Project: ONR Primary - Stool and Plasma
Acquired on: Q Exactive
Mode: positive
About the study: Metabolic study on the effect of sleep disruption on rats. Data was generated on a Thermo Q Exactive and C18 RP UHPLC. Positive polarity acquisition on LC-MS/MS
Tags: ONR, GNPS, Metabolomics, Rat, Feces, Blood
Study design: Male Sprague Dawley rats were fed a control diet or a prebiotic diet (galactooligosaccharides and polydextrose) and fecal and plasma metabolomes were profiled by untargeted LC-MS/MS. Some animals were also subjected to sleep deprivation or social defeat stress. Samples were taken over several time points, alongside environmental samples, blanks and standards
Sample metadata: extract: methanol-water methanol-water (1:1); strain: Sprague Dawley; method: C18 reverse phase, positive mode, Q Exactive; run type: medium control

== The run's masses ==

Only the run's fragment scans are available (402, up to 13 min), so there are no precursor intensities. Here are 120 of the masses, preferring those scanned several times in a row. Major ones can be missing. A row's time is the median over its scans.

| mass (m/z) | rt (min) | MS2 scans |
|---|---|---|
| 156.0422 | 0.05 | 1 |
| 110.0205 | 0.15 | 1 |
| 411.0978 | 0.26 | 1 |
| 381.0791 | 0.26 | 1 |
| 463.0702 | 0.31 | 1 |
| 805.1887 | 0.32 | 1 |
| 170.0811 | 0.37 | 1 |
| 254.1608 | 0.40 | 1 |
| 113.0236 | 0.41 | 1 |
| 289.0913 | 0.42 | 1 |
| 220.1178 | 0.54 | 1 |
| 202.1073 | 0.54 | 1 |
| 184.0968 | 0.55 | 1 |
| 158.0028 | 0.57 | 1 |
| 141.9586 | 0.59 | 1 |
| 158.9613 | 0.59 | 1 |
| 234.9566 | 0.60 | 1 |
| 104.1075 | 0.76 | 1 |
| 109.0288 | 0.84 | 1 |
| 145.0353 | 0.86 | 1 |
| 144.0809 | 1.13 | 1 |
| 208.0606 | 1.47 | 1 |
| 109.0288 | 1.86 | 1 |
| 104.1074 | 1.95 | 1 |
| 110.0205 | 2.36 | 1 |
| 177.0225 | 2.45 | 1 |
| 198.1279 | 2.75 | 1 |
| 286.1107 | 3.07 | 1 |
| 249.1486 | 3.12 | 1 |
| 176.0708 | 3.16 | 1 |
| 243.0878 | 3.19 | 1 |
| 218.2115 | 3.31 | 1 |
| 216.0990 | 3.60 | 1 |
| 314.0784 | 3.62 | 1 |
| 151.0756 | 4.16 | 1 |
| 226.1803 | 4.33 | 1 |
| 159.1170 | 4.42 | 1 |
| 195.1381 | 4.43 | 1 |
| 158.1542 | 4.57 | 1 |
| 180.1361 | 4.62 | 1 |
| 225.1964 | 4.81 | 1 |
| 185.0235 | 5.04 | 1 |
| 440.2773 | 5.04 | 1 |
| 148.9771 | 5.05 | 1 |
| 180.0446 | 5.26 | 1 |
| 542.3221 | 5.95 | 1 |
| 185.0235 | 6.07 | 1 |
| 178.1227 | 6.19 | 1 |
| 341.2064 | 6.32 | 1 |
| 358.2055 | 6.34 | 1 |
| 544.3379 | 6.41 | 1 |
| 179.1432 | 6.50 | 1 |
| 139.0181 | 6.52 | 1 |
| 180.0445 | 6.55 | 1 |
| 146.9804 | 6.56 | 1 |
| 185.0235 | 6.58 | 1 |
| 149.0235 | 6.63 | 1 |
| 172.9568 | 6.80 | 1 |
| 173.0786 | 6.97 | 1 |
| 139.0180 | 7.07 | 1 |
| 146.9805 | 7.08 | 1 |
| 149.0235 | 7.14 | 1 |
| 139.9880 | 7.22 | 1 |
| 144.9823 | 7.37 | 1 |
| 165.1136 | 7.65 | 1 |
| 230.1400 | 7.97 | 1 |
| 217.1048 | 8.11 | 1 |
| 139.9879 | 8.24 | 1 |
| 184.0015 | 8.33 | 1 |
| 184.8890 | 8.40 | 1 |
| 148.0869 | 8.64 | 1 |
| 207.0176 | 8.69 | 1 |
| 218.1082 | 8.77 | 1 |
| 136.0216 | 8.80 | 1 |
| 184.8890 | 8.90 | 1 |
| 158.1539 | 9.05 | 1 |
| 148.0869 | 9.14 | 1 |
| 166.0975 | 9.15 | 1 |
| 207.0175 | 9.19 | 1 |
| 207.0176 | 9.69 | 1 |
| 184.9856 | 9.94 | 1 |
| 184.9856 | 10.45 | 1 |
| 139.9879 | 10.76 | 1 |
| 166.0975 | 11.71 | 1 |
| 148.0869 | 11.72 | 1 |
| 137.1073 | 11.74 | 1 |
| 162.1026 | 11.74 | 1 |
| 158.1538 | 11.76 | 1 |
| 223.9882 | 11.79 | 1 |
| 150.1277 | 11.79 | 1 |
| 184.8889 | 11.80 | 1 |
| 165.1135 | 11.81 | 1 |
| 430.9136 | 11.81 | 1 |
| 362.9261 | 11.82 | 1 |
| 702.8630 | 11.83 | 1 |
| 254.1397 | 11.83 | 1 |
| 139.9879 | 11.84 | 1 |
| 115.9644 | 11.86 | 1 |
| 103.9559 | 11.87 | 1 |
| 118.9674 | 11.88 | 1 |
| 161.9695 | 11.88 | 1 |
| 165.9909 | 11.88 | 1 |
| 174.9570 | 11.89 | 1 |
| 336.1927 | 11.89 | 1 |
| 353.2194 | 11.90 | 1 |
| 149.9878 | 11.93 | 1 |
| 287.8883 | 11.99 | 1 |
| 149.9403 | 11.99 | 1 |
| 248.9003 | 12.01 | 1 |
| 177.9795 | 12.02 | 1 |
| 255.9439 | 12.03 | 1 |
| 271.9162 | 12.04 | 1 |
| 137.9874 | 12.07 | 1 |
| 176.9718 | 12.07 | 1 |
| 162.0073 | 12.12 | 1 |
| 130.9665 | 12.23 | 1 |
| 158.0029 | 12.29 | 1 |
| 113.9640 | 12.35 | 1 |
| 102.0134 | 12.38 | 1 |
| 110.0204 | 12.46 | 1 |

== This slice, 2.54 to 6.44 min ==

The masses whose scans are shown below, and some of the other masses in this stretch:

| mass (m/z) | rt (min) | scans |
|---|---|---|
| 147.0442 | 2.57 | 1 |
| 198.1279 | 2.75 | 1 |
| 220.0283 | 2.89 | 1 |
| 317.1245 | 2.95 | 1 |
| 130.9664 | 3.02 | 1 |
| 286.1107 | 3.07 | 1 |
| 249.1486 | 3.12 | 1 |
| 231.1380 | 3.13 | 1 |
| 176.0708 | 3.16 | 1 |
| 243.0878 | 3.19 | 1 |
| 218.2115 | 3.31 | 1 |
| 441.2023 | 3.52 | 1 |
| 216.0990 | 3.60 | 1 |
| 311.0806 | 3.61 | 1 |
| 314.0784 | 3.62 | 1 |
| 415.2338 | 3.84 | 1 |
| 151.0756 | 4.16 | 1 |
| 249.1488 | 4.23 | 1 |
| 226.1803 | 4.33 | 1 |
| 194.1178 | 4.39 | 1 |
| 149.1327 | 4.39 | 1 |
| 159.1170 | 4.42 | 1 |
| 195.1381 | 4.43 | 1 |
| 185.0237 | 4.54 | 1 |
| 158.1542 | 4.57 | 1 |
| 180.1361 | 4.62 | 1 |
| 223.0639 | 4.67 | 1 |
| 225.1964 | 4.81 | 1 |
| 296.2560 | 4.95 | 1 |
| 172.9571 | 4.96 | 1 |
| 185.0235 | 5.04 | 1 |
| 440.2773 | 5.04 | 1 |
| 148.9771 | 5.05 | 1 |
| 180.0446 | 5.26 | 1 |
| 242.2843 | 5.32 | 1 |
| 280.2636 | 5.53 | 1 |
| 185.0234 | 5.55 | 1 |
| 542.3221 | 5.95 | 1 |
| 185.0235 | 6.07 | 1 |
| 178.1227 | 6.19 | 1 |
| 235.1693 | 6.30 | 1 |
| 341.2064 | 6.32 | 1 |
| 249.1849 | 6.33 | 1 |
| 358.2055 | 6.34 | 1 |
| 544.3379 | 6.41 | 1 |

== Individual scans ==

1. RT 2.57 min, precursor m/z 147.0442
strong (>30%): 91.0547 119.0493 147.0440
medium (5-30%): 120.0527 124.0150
Composition C9H7O2+; not identified further. Confidence 1.00.
Annotated peaks:
  91.0547 C7H7+ loss of C2O2
  119.0493 C8H7O+ loss of CO
  147.0440 C9H7O2+ precursor

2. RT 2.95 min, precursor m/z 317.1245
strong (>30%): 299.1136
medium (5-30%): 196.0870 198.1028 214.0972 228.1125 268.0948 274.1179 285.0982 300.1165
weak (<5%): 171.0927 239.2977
Ion C15H17N4O4+, likely [M+H]+ of C15H16N4O4; structure open. Confidence 0.95. Class: Pteridines and derivatives.
Annotated peaks:
  171.0927 C11H11N2+
  196.0870 C12H10N3+
  198.1028 C12H12N3+
  214.0972 C12H12N3O+
  285.0982 C14H13N4O3+ loss of CH4O
  299.1136 C15H15N4O3+ loss of H2O

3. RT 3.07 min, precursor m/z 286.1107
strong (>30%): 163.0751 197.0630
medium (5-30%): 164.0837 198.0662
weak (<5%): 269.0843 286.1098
Ion C13H20NO4S+; neutral C13H19NO4S, RDBE 5; structure open.
Annotated peaks:
  163.0751 C10H11O2+
  164.0837 C10H12O2+•
  197.0630 C10H13O2S+ loss of C3H7NO2
  269.0843 C13H17O4S+ loss of NH3
  286.1098 C13H20NO4S+ precursor

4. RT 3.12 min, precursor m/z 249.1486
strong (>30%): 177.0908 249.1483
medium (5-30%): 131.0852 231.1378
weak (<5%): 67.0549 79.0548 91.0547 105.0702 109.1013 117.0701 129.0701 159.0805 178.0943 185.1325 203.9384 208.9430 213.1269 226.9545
Composition C15H21O3+; not identified further. Confidence 1.00.
Annotated peaks:
  67.0549 C5H7+
  79.0548 C6H7+
  91.0547 C7H7+
  105.0702 C8H9+
  109.1013 C8H13+
  117.0701 C9H9+
  129.0701 C10H9+
  131.0852 C10H11+
  159.0805 C11H11O+ loss of C4H10O2
  177.0908 C11H13O2+ loss of C4H8O
  185.1325 C14H17+ loss of CH2O2 + H2O
  213.1269 C15H17O+ loss of 2 H2O
  231.1378 C15H19O2+ loss of H2O
  249.1483 C15H21O3+ precursor

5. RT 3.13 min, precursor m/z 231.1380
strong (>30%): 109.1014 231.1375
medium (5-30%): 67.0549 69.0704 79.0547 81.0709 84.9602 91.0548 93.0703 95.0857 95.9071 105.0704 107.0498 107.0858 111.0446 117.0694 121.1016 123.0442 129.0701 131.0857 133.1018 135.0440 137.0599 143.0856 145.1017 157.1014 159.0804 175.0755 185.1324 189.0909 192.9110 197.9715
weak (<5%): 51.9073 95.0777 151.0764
Composition C15H19O2+; not identified further. Confidence 1.00.
Annotated peaks:
  67.0549 C5H7+
  69.0704 C5H9+
  79.0547 C6H7+
  81.0709 C6H9+
  91.0548 C7H7+
  93.0703 C7H9+
  95.0857 C7H11+
  105.0704 C8H9+
  107.0498 C7H7O+
  107.0858 C8H11+
  109.1014 C8H13+
  111.0446 C6H7O2+
  117.0694 C9H9+
  121.1016 C9H13+
  123.0442 C7H7O2+
  129.0701 C10H9+
  131.0857 C10H11+
  133.1018 C10H13+ loss of C5H6O2
  135.0440 C8H7O2+ loss of C7H12
  137.0599 C8H9O2+ loss of C7H10
  143.0856 C11H11+ loss of C4H8O2
  145.1017 C11H13+ loss of C4H6O2
  151.0764 C9H11O2+ loss of C6H8
  157.1014 C12H13+ loss of C3H6O2
  159.0804 C11H11O+ loss of C4H8O
  175.0755 C11H11O2+ loss of C4H8
  185.1324 C14H17+ loss of CH2O2
  189.0909 C12H13O2+ loss of C3H6
  231.1375 C15H19O2+ precursor

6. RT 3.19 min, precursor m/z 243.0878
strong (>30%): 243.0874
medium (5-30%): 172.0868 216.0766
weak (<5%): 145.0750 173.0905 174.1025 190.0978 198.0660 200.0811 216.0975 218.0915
C12H10N4O2, seen as [M+H]+. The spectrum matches lumichrome, Cc1cc2nc3[nH]c(=O)[nH]c(=O)c3nc2cc1C (MSI level 2). (Pteridines and derivatives).
Annotated peaks:
  172.0868 C10H10N3+ loss of C2HNO2
  198.0660 C11H8N3O+ loss of CH3NO
  216.0766 C11H10N3O2+ loss of HCN
  243.0874 C12H11N4O2+ precursor

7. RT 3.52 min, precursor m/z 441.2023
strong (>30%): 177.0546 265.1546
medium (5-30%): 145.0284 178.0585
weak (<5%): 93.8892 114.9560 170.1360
C24H28N2O6, seen as [M+H]+; assigned to Diferuloyl putrescine, COc1cc(C=CC(=O)NCCCCNC(=O)C=Cc2ccc(O)c(OC)c2)ccc1O. Confidence 0.94. Class: Cinnamic acids and derivatives.
Annotated peaks:
  145.0284 C9H5O2+
  177.0546 C10H9O3+ feruloyl acylium
  265.1546 C14H21N2O3+ from *NCCCCNC(=O)C=Cc1ccc(O)c(OC)c1
Structure candidates for C24H28N2O6 [M+H]+, most likely first:
  Diferuloyl putrescine, COc1cc(C=CC(=O)NCCCCNC(=O)C=Cc2ccc(O)c(OC)c2)ccc1O, p=0.94
  other, p=0.06

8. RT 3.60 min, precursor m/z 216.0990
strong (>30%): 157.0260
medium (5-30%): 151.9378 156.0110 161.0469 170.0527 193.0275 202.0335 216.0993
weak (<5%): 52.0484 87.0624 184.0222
Composition C11H15NNaO2+; not identified further. Another ion of the same compound would help confirm this. Confidence 0.95.
Annotated peaks:
  157.0260 C8H6NaO2+ loss of C3H9N
  216.0993 C11H15NNaO2+ precursor

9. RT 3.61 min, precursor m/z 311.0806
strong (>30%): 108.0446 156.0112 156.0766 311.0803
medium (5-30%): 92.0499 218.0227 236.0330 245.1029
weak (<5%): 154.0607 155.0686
[M+H]+ of Sulfadimethoxine (C12H14N4O4S); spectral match. O(C)c1cc(NS(=O)(=O)c2ccc(N)cc2)nc(OC)n1 Alternative with the same formula: Sulfadoxine (COc1ncnc(NS(=O)(=O)c2ccc(N)cc2)c1OC). Compound class: Benzenoids / Benzene and substituted derivatives.
Annotated peaks:
  92.0499 C6H6N+
  108.0446 C6H6NO+
  154.0607 C6H8N3O2+
  156.0112 C6H6NO2S+
  156.0766 C6H10N3O2+
  218.0227 C6H8N3O4S+ loss of C6H7N
  245.1029 C12H13N4O2+ loss of H2O2S
  311.0803 C12H15N4O4S+ precursor

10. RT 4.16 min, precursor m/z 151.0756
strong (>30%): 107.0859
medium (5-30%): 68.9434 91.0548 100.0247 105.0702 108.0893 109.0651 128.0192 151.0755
Ion C9H11O2+, likely [M+H]+ of C9H10O2; structure open. Confidence 0.96.
Annotated peaks:
  91.0548 C7H7+ loss of C2H4O2
  105.0702 C8H9+ loss of CH2O2
  107.0859 C8H11+ loss of CO2
  109.0651 C7H9O+ loss of C2H2O
  151.0755 C9H11O2+ precursor
Structure candidates for C9H10O2 [M+H]+, most likely first:
  3,4-Dimethylbenzoic acid, Cc1ccc(C(=O)O)cc1C, p=0.22
  Hydrocinnamic acid, O=C(O)CCc1ccccc1, p=0.09
  3,5-dimethylbenzoic acid, Cc1cc(C)cc(C(=O)O)c1, p=0.08
  2,3-dimethylbenzoic acid, Cc1cccc(C(=O)O)c1C, p=0.07
  2,4-dimethylbenzoic acid, Cc1ccc(C(=O)O)c(C)c1, p=0.05
  other, p=0.49

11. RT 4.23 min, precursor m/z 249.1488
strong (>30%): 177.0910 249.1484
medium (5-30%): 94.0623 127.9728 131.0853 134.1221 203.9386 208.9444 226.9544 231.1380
Composition C15H21O3+; not identified further. Confidence 0.98.
Annotated peaks:
  131.0853 C10H11+
  177.0910 C11H13O2+ loss of C4H8O
  231.1380 C15H19O2+ loss of H2O
  249.1484 C15H21O3+ precursor

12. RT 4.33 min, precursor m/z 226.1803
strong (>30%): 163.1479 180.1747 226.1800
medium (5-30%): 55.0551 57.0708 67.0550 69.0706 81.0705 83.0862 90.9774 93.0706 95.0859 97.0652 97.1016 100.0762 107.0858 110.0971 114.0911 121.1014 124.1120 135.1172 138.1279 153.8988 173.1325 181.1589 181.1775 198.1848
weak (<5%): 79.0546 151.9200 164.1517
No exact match. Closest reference: FA 13:1;O2 ([M+H-H2O]+ 227.1642), shifted by -0.9840 (+HN -O). 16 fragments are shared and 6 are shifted. That gives C13H24NO2+. Likely change: O replaced by NH (such as acid to amide). The formula is firmer than the structure.
Annotated peaks:
  55.0551 C4H7+
  57.0708 C4H9+
  67.0550 C5H7+
  69.0706 C5H9+
  79.0546 C6H7+
  81.0705 C6H9+
  83.0862 C6H11+
  93.0706 C7H9+
  95.0859 C7H11+
  97.0652 C6H9O+
  97.1016 C7H13+
  100.0762 C5H10NO+
  107.0858 C8H11+
  110.0971 C7H12N+
  114.0911 C6H12NO+
  121.1014 C9H13+
  124.1120 C8H14N+
  135.1172 C10H15+ loss of C3H9NO2
  138.1279 C9H16N+ loss of C4H8O2
  163.1479 C12H19+ loss of CH5NO2
  180.1747 C12H22N+ loss of CH2O2
  181.1589 C12H21O+ loss of CH3NO
  226.1800 C13H24NO2+ precursor

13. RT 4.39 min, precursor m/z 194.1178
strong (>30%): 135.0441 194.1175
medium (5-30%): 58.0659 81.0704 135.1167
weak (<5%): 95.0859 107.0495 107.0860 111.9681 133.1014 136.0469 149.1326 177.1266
Composition C11H16NO2+; not identified further. Confidence 1.00.
Annotated peaks:
  58.0659 C3H8N+
  81.0704 C6H9+
  95.0859 C7H11+ loss of C4H5NO2
  107.0495 C7H7O+ loss of C4H9NO
  107.0860 C8H11+ loss of C3H5NO2
  133.1014 C10H13+ loss of CH3NO2
  135.0441 C8H7O2+ loss of C3H9N
  135.1167 C10H15+ loss of CHNO2
  194.1175 C11H16NO2+ precursor

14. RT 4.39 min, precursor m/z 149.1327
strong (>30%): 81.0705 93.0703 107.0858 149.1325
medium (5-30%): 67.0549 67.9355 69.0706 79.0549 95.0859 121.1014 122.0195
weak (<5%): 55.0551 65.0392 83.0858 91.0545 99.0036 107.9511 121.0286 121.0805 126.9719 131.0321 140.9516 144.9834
Composition C11H17+; not identified further. Confidence 1.00.
Annotated peaks:
  55.0551 C4H7+ loss of C7H10
  65.0392 C5H5+ loss of C6H12
  67.0549 C5H7+ loss of C6H10
  69.0706 C5H9+ loss of C6H8
  79.0549 C6H7+ loss of C5H10
  81.0705 C6H9+ loss of C5H8
  83.0858 C6H11+ loss of C5H6
  91.0545 C7H7+ loss of C4H10
  93.0703 C7H9+ loss of C4H8
  95.0859 C7H11+ loss of C4H6
  107.0858 C8H11+ loss of C3H6
  121.1014 C9H13+ loss of C2H4
  149.1325 C11H17+ precursor

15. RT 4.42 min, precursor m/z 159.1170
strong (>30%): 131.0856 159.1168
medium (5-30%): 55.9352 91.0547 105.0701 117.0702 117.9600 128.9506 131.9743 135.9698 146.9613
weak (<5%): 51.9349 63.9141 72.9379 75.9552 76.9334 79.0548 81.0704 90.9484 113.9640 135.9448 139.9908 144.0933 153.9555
Composition C12H15+; not identified further. Confidence 1.00.
Annotated peaks:
  79.0548 C6H7+ loss of C6H8
  81.0704 C6H9+ loss of C6H6
  91.0547 C7H7+ loss of C5H8
  105.0701 C8H9+ loss of C4H6
  117.0702 C9H9+ loss of C3H6
  131.0856 C10H11+ loss of C2H4
  159.1168 C12H15+ precursor
Structure candidates for C12H16O [M+H-H2O]+, most likely first:
  4,6-dimethyl-1,2,3,4-tetrahydronaphthalen-1-ol, Cc1ccc2c(c1)C(C)CCC2O, p=0.09
  1,6-dimethyl-3,4-dihydro-2H-naphthalen-1-ol, Cc1ccc2c(c1)CCCC2(C)O, p=0.09
  4,5-dimethyl-1,2,3,4-tetrahydronaphthalen-1-ol, Cc1cccc2c1C(C)CCC2O, p=0.05
  2,2,5-trimethyl-1,3-dihydroinden-1-ol, Cc1ccc2c(c1)CC(C)(C)C2O, p=0.03
  other, p=0.74

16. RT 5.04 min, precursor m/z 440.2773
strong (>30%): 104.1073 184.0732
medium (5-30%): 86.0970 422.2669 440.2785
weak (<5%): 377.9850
Lipid: LPC 12:0 (C20H42NO7P, [M+H]+).
Annotated peaks:
  86.0970 C5H12N+
  104.1073 C5H14NO+
  184.0732 C5H15NO4P+
  422.2669 C20H41NO6P+ loss of H2O
  440.2785 C20H43NO7P+ precursor

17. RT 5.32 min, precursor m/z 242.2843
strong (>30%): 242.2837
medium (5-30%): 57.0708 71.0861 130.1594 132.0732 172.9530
Composition C16H36N+; not identified further. Confidence 1.00. Class: Organonitrogen compounds.
Annotated peaks:
  57.0708 C4H9+
  71.0861 C5H11+
  130.1594 C8H20N+
  242.2837 C16H36N+ precursor

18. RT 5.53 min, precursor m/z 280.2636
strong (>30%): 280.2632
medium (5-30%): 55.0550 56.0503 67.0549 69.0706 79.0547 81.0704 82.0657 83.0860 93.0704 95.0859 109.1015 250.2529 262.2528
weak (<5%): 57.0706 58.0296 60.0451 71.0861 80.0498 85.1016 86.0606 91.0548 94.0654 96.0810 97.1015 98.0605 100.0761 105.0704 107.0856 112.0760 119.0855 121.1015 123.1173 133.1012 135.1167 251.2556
Composition C18H34NO+; not identified further. Confidence 0.99.
Annotated peaks:
  55.0550 C4H7+
  56.0503 C3H6N+
  57.0706 C4H9+
  58.0296 C2H4NO+
  60.0451 C2H6NO+
  67.0549 C5H7+
  69.0706 C5H9+
  71.0861 C5H11+
  79.0547 C6H7+
  80.0498 C5H6N+
  81.0704 C6H9+
  82.0657 C5H8N+
  83.0860 C6H11+
  85.1016 C6H13+
  86.0606 C4H8NO+
  91.0548 C7H7+
  93.0704 C7H9+
  94.0654 C6H8N+
  95.0859 C7H11+
  96.0810 C6H10N+
  97.1015 C7H13+
  98.0605 C5H8NO+
  100.0761 C5H10NO+
  105.0704 C8H9+
  107.0856 C8H11+
  109.1015 C8H13+
  112.0760 C6H10NO+
  119.0855 C9H11+
  121.1015 C9H13+
  123.1173 C9H15+
  133.1012 C10H13+
  135.1167 C10H15+
  250.2529 C17H32N+ loss of CH2O
  262.2528 C18H32N+ loss of H2O
  280.2632 C18H34NO+ precursor

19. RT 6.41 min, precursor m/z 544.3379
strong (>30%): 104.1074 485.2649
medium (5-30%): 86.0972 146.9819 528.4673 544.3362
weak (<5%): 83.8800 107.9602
Ion C26H52NNaO7P+, likely [M+Na]+ of C26H52NO7P; structure open. Confidence 0.98. Class: Glycerophospholipids.
Annotated peaks:
  86.0972 C5H12N+
  104.1074 C5H14NO+
  146.9819 C2H5NaO4P+
  485.2649 C23H43NaO7P+ loss of C3H9N
  544.3362 C26H52NNaO7P+ precursor

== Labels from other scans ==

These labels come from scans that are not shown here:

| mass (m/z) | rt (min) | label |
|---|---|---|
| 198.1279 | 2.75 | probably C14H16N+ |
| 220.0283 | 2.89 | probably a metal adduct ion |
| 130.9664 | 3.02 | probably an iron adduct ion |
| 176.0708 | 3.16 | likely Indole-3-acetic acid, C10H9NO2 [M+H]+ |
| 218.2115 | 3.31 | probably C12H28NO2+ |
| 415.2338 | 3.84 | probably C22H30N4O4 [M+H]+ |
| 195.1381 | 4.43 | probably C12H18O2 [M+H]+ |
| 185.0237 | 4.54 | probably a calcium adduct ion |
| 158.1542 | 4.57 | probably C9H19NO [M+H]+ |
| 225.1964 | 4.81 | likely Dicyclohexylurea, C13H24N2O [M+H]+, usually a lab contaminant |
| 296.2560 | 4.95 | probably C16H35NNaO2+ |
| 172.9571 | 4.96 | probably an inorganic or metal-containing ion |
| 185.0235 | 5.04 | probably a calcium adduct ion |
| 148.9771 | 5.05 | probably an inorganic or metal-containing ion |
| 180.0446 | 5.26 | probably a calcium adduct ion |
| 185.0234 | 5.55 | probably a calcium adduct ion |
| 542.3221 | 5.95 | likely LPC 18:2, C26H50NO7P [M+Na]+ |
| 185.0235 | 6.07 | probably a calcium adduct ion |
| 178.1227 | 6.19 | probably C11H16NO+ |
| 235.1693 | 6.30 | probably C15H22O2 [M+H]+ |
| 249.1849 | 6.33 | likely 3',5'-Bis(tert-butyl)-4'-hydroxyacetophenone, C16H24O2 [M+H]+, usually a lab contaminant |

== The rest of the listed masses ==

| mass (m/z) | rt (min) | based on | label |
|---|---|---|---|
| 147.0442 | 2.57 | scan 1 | C9H7O2+ |
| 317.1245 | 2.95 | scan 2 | probably C15H16N4O4 [M+H]+ |
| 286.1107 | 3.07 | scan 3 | C13H20NO4S+ |
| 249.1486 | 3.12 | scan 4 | C15H21O3+ |
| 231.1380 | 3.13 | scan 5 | C15H19O2+ |
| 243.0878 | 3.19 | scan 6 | putatively lumichrome, C12H10N4O2 [M+H]+ |
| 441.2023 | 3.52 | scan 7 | Diferuloyl putrescine, C24H28N2O6 [M+H]+ |
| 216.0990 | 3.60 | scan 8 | probably C11H15NNaO2+ |
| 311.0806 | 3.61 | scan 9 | putatively Sulfadimethoxine or an isomer, C12H14N4O4S [M+H]+, often an added standard |
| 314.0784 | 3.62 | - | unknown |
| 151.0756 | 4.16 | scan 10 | probably C9H10O2 [M+H]+ |
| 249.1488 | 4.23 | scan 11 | C15H21O3+ |
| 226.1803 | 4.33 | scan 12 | C13H24NO2+ |
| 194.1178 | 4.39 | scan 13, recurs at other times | C11H16NO2+ (perhaps background, or a peak's tail) |
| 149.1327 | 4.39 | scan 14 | C11H17+ |
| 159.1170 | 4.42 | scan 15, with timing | probably [M+H-2H2O]+ of the molecule that gives 195.1381 (C12H18O2) |
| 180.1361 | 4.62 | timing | probably [M+Na]+ of the molecule that gives 158.1542 (C9H19NO) |
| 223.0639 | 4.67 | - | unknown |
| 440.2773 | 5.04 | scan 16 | LPC 12:0, C20H42NO7P [M+H]+ |
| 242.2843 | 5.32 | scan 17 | C16H36N+ |
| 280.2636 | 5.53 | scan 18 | C18H34NO+ |
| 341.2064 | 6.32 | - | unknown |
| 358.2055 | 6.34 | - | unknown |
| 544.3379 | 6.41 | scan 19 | probably C26H52NO7P [M+Na]+ |

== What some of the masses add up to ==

- At 4.43 min, 2 masses probably come from one molecule, C12H18O2: 195.1381 [M+H]+ and 159.1170 [M+H-2H2O]+.
- At 4.57 min, 2 masses probably come from one molecule, C9H19NO: 158.1542 [M+H]+ and 180.1361 [M+Na]+.